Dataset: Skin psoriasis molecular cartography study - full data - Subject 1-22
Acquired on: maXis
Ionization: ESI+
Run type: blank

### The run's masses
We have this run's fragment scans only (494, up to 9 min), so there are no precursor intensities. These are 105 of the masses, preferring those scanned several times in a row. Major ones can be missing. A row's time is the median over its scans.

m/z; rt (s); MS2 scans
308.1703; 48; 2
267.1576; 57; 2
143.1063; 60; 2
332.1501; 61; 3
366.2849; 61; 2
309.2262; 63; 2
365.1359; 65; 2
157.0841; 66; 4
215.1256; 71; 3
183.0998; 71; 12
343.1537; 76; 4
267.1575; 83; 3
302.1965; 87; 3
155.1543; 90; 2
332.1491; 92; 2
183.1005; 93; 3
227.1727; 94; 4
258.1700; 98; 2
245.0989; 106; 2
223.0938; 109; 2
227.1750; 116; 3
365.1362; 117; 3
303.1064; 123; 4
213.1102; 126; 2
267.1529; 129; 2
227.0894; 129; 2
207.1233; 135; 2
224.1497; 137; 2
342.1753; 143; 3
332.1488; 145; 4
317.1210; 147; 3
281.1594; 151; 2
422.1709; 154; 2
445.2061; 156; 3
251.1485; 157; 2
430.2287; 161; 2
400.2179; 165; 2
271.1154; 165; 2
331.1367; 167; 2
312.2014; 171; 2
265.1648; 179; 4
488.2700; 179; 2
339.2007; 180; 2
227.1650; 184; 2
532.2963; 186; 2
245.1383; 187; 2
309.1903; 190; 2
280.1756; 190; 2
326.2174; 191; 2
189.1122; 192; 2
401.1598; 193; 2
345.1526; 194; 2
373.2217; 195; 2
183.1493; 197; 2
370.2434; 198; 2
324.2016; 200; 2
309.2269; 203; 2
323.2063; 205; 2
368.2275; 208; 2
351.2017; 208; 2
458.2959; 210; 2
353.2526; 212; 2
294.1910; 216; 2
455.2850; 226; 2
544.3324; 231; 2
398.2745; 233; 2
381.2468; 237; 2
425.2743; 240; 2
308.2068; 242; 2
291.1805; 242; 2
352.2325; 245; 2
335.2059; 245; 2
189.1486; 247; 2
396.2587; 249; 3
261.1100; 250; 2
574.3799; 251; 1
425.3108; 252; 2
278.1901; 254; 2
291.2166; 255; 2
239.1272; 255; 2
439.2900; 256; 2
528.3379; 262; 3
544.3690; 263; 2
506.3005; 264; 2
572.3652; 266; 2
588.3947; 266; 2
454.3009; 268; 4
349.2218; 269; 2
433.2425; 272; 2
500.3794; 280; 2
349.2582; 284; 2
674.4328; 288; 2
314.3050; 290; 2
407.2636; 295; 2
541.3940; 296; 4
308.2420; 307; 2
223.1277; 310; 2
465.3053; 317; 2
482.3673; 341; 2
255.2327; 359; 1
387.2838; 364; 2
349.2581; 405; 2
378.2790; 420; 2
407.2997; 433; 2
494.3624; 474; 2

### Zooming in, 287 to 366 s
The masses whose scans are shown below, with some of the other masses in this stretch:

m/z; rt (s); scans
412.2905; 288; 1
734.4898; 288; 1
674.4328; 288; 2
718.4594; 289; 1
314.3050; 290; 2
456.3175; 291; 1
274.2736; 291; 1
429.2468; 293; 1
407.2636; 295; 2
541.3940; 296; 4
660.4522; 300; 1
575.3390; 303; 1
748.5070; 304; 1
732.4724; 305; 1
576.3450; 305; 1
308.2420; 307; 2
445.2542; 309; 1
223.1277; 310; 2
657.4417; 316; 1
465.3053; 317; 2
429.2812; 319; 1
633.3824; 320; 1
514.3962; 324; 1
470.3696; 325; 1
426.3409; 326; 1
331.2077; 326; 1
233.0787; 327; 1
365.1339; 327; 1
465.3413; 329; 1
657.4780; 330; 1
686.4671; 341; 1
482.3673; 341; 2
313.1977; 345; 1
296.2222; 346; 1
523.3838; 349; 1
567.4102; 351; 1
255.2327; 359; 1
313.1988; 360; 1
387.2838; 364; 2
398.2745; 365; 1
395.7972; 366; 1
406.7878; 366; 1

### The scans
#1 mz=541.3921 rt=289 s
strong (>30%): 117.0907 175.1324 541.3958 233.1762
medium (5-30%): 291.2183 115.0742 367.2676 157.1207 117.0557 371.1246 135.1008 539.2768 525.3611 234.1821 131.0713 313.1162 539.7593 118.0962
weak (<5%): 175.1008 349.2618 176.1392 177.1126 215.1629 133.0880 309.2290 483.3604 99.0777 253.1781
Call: [M+H]+ of C27H56O10, probably PPG (9), CC(O)COC(C)COC(C)COC(C)COC(C)COC(C)COC(C)COC(C)COC(C)CO.
Ranked candidates for C27H56O10 [M+H]+:
  PPG (9), CC(O)COC(C)COC(C)COC(C)COC(C)COC(C)COC(C)COC(C)COC(C)CO 79%
  other 21%
Peak assignments:
  541.3958 precursor
  525.3611 C26H53O10+ loss of CH4
  367.2676 C18H39O7+ loss of C9H18O3
  309.2290 C15H33O6+
  291.2183 C15H31O5+
  233.1762 C12H25O4+
  215.1629 C12H23O3+
  177.1126 C8H17O4+
  135.1008 C6H15O3+
  131.0713 C6H11O3+
  117.0907 C6H13O2+
  117.0557 C5H9O3+
  115.0742 C6H11O2+

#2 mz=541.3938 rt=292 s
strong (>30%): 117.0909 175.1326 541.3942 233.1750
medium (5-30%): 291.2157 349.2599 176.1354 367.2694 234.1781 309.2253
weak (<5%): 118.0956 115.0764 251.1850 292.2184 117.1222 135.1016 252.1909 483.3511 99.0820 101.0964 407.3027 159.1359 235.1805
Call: [M+H]+ of C27H56O10, probably PPG (9), CC(O)COC(C)COC(C)COC(C)COC(C)COC(C)COC(C)COC(C)COC(C)CO.
Ranked candidates for C27H56O10 [M+H]+:
  PPG (9), CC(O)COC(C)COC(C)COC(C)COC(C)COC(C)COC(C)COC(C)COC(C)CO 82%
  other 18%
Peak assignments:
  541.3942 precursor
  367.2694 C18H39O7+ loss of C9H18O3
  349.2599 C18H37O6+ loss of C9H20O4
  309.2253 C15H33O6+
  291.2157 C15H31O5+
  233.1750 C12H25O4+
  117.0909 C6H13O2+

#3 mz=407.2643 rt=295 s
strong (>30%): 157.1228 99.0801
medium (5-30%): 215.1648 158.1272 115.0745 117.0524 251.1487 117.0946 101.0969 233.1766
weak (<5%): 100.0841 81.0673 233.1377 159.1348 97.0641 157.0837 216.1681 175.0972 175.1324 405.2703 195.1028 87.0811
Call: C20H39O8+; most likely C20H38O8 as [M+H]+. No structure assigned.
Peak assignments:
  251.1487 C11H23O6+ loss of C9H16O2
  215.1648 C12H23O3+ loss of C8H16O5
  157.1228 C9H17O2+
  115.0745 C6H11O2+
  101.0969 C6H13O+
  99.0801 C6H11O+

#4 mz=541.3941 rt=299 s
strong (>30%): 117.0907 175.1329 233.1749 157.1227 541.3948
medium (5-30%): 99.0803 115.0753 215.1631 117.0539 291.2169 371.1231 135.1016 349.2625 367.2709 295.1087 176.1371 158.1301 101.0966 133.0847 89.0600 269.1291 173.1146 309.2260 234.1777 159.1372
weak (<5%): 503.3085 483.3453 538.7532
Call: [M+H]+ of C27H56O10, probably PPG (9), CC(O)COC(C)COC(C)COC(C)COC(C)COC(C)COC(C)COC(C)COC(C)CO.
Ranked candidates for C27H56O10 [M+H]+:
  PPG (9), CC(O)COC(C)COC(C)COC(C)COC(C)COC(C)COC(C)COC(C)COC(C)CO 78%
  other 22%
Peak assignments:
  541.3948 precursor
  367.2709 C18H39O7+ loss of C9H18O3
  309.2260 C15H33O6+
  291.2169 C15H31O5+
  233.1749 C12H25O4+
  215.1631 C12H23O3+
  159.1372 C9H19O2+
  157.1227 C9H17O2+
  135.1016 C6H15O3+
  133.0847 C6H13O3+
  117.0907 C6H13O2+
  117.0539 C5H9O3+
  115.0753 C6H11O2+
  101.0966 C6H13O+
  99.0803 C6H11O+
  89.0600 C4H9O2+ (piece *COC(C)CO)

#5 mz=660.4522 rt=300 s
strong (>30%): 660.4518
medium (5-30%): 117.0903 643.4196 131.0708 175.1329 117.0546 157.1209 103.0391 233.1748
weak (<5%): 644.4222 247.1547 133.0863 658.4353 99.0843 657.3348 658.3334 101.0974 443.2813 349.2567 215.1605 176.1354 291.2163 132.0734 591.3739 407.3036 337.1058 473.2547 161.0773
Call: Best ion formula, uncertain: C31H66NO13+.
Peak assignments:
  660.4518 precursor
  443.2813 C20H43O10+
  349.2567 C18H37O6+
  291.2163 C15H31O5+
  247.1547 C12H23O5+
  233.1748 C12H25O4+
  133.0863 C6H13O3+
  131.0708 C6H11O3+
  117.0903 C6H13O2+
  117.0546 C5H9O3+
  103.0391 C4H7O3+

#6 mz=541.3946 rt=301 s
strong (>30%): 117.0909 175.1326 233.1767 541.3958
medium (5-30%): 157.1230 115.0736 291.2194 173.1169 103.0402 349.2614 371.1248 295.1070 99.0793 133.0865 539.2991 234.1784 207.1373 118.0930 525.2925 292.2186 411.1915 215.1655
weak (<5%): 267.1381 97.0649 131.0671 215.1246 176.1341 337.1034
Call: [M+H]+ of C27H56O10, probably PPG (9), CC(O)COC(C)COC(C)COC(C)COC(C)COC(C)COC(C)COC(C)COC(C)CO. A better scan would help confirm this.
Ranked candidates for C27H56O10 [M+H]+:
  PPG (9), CC(O)COC(C)COC(C)COC(C)COC(C)COC(C)COC(C)COC(C)COC(C)CO 84%
  other 16%
Peak assignments:
  541.3958 precursor
  215.1655 C12H23O3+
  207.1373 C13H19O2+
  173.1169 C9H17O3+
  157.1230 C9H17O2+
  133.0865 C6H13O3+
  117.0909 C6H13O2+
  99.0793 C6H11O+
  97.0649 C6H9O+

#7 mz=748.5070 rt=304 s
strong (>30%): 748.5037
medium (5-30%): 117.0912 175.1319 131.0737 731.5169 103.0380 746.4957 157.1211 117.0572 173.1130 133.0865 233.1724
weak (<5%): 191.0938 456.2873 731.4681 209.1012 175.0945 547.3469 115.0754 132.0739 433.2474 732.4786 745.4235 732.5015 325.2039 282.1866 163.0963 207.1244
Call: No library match. No formula scored well. By mass alone: 133.0865 C6H13O3+, 103.0380 C4H7O3+.

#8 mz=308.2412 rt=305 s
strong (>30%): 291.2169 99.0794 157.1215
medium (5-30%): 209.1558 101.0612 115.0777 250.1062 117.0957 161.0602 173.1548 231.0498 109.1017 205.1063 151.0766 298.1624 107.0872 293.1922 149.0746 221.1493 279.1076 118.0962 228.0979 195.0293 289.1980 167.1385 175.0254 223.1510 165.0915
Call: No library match. Tentative formulas, best first: C15H34NO5+ 0.56. The first would be C15H30O5 as [M+NH4]+. Under C15H34NO5+: fragment formulas: 291.2169 C15H31O5+, 165.0915 C10H13O2+, 157.1215 C9H17O2+, 109.1017 C8H13+, 99.0794 C6H11O+.

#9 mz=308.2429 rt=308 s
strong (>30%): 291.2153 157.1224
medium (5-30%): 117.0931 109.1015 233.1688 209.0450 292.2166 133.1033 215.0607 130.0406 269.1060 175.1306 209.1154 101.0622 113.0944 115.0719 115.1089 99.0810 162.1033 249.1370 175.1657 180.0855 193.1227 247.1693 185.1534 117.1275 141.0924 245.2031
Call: Best ion formula, uncertain: C15H34NO5+.
Peak assignments:
  291.2153 C15H31O5+ loss of NH3
  180.0855 C6H14NO5+ loss of C9H20
  157.1224 C9H17O2+
  117.1275 C7H17O+ loss of C8H17NO4
  109.1015 C8H13+
  99.0810 C6H11O+

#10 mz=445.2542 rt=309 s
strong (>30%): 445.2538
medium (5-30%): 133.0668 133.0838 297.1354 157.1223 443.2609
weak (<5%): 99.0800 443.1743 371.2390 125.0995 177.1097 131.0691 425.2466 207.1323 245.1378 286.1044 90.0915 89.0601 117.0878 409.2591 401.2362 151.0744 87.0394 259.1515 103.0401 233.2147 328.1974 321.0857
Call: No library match. No formula scored well. Neutral losses: HF to 425.2466. By mass alone: 90.0915 C4H12NO+, 89.0601 C4H9O2+.

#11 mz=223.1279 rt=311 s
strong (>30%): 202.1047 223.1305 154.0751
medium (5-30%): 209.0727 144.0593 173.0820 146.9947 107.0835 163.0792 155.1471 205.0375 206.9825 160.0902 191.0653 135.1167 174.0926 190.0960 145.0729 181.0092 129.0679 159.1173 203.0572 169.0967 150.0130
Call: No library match. No formula scored well. By mass alone: 159.1173 C12H15+, 135.1167 C10H15+.

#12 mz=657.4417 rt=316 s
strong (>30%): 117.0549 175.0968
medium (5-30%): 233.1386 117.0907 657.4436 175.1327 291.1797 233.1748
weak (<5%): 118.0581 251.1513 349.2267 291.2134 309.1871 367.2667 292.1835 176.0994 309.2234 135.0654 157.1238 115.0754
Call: Composition C32H65O13+; not identified further.
Peak assignments:
  657.4436 precursor
  291.1797 C14H27O6+
  233.1748 C12H25O4+
  233.1386 C11H21O5+
  175.0968 C8H15O4+
  117.0907 C6H13O2+
  117.0549 C5H9O3+

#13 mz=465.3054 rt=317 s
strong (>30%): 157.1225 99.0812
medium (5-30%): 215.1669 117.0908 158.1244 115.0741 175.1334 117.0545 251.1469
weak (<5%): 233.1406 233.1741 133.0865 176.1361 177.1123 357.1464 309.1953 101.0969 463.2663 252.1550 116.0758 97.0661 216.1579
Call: C23H45O9+; most likely C23H44O9 as [M+H]+. No structure assigned.
Peak assignments:
  251.1469 C11H23O6+
  233.1741 C12H25O4+
  157.1225 C9H17O2+
  133.0865 C6H13O3+
  117.0908 C6H13O2+
  117.0545 C5H9O3+
  115.0741 C6H11O2+
  99.0812 C6H11O+

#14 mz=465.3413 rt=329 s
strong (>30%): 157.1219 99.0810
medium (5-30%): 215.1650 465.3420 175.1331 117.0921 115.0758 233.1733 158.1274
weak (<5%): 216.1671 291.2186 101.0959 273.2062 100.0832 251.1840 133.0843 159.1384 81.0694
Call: C24H49O8+; most likely C24H48O8 as [M+H]+. No structure assigned.
Ranked candidates for C24H48O8 [M+H]+:
  C=CCOCC(C)OCC(C)OCC(C)OCC(C)OCC(C)OCC(C)OCC(C)O (in silico) 16%
  CCC(C)(C)C(=O)OCC(C)OCC(C)OCC(C)OCC(C)OCC(C)OCC(C)O 3%
  other 81%
Peak assignments:
  465.3420 precursor
  233.1733 C12H25O4+
  215.1650 C12H23O3+
  157.1219 C9H17O2+
  117.0921 C6H13O2+
  115.0758 C6H11O2+
  99.0810 C6H11O+

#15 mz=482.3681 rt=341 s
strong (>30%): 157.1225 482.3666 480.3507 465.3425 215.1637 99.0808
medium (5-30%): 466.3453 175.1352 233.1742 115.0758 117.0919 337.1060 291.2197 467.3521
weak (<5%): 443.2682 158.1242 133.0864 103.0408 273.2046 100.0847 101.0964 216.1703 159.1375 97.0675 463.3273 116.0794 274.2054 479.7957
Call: C24H52NO8+; most likely C24H48O8 as [M+NH4]+. No structure assigned.
Peak assignments:
  482.3666 precursor
  465.3425 C24H49O8+ loss of NH3
  233.1742 C12H25O4+
  215.1637 C12H23O3+
  157.1225 C9H17O2+
  133.0864 C6H13O3+
  117.0919 C6H13O2+
  115.0758 C6H11O2+
  99.0808 C6H11O+

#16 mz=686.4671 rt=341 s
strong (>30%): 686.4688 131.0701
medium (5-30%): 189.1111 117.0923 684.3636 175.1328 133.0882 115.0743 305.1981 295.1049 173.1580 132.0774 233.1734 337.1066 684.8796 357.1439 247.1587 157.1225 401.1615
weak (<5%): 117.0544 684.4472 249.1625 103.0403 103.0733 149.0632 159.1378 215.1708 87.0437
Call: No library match. No formula scored well. By mass alone: 117.0544 C5H9O3+, 87.0437 C4H7O2+.

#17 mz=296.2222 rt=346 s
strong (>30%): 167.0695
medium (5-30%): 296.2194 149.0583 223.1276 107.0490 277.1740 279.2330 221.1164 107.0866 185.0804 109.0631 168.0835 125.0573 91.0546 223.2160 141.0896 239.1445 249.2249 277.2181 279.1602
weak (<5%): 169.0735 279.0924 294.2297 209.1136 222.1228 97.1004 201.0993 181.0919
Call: Best ion formula, uncertain: C17H30NO3+.
Peak assignments:
  296.2194 precursor
  167.0695 C9H11O3+ loss of C8H19N
  149.0583 C9H9O2+
  107.0866 C8H11+ loss of C9H19NO3
  107.0490 C7H7O+ loss of C10H23NO2
  97.1004 C7H13+ loss of C10H17NO3
  91.0546 C7H7+

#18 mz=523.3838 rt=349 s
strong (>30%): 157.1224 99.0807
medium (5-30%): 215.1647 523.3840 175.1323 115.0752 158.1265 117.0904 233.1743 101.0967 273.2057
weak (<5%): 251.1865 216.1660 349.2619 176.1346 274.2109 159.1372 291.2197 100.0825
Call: Composition C27H55O9+; not identified further.
Peak assignments:
  523.3840 precursor
  273.2057 C15H29O4+
  233.1743 C12H25O4+
  215.1647 C12H23O3+
  157.1224 C9H17O2+
  117.0904 C6H13O2+
  115.0752 C6H11O2+
  101.0967 C6H13O+
  99.0807 C6H11O+

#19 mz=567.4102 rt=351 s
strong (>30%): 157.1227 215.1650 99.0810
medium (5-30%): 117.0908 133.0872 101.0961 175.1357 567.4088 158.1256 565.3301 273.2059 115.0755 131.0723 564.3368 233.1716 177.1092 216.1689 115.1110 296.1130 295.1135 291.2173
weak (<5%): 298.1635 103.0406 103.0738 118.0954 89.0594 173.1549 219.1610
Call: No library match. No formula scored well. By mass alone: 157.1227 C9H17O2+, 99.0810 C6H11O+.

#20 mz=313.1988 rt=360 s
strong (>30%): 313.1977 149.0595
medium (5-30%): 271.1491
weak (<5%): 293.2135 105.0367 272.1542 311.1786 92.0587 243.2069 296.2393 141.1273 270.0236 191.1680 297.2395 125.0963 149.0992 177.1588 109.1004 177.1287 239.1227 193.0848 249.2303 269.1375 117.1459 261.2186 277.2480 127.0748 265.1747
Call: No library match. No formula scored well.

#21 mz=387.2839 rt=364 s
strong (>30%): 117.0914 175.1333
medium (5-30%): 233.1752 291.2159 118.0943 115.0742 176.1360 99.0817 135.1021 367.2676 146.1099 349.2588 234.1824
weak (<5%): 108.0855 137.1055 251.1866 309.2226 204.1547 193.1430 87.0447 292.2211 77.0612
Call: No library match. Tentative formulas, best first: C20H39N2O5+ 0.25. By mass alone: 135.1021 C6H15O3+.

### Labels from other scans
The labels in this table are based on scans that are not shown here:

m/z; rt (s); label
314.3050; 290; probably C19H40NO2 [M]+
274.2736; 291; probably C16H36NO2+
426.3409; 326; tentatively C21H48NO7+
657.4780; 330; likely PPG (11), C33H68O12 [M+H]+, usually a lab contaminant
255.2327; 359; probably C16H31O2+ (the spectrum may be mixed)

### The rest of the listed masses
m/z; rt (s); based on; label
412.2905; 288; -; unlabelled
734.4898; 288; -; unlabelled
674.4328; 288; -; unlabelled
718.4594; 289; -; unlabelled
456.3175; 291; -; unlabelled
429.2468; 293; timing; probably [M+Na]+ of the molecule that gives 407.2636 (C20H38O8)
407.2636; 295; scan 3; probably C20H38O8 [M+H]+
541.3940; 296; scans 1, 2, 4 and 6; likely PPG (9), C27H56O10 [M+H]+, usually a lab contaminant
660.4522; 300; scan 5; tentatively C31H66NO13+
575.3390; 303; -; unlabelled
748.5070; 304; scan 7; unlabelled
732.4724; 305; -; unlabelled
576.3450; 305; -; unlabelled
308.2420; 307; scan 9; tentatively C15H34NO5+
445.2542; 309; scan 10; unlabelled
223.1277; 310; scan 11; unlabelled
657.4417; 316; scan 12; C32H65O13+
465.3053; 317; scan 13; probably C23H44O9 [M+H]+
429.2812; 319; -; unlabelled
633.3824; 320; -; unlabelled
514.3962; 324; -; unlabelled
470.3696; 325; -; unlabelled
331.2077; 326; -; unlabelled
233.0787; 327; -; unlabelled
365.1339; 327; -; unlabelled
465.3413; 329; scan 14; probably C24H48O8 [M+H]+
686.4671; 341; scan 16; unlabelled
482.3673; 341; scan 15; probably C24H48O8 [M+NH4]+
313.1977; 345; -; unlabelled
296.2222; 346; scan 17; tentatively C17H30NO3+
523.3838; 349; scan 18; C27H55O9+
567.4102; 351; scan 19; unlabelled
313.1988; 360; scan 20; unlabelled
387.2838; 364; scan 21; unlabelled
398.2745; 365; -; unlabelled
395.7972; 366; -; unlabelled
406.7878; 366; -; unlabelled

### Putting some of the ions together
- At 295 s, 2 masses probably come from one molecule, C20H38O8: 407.2636 [M+H]+ and 429.2468 [M+Na]+.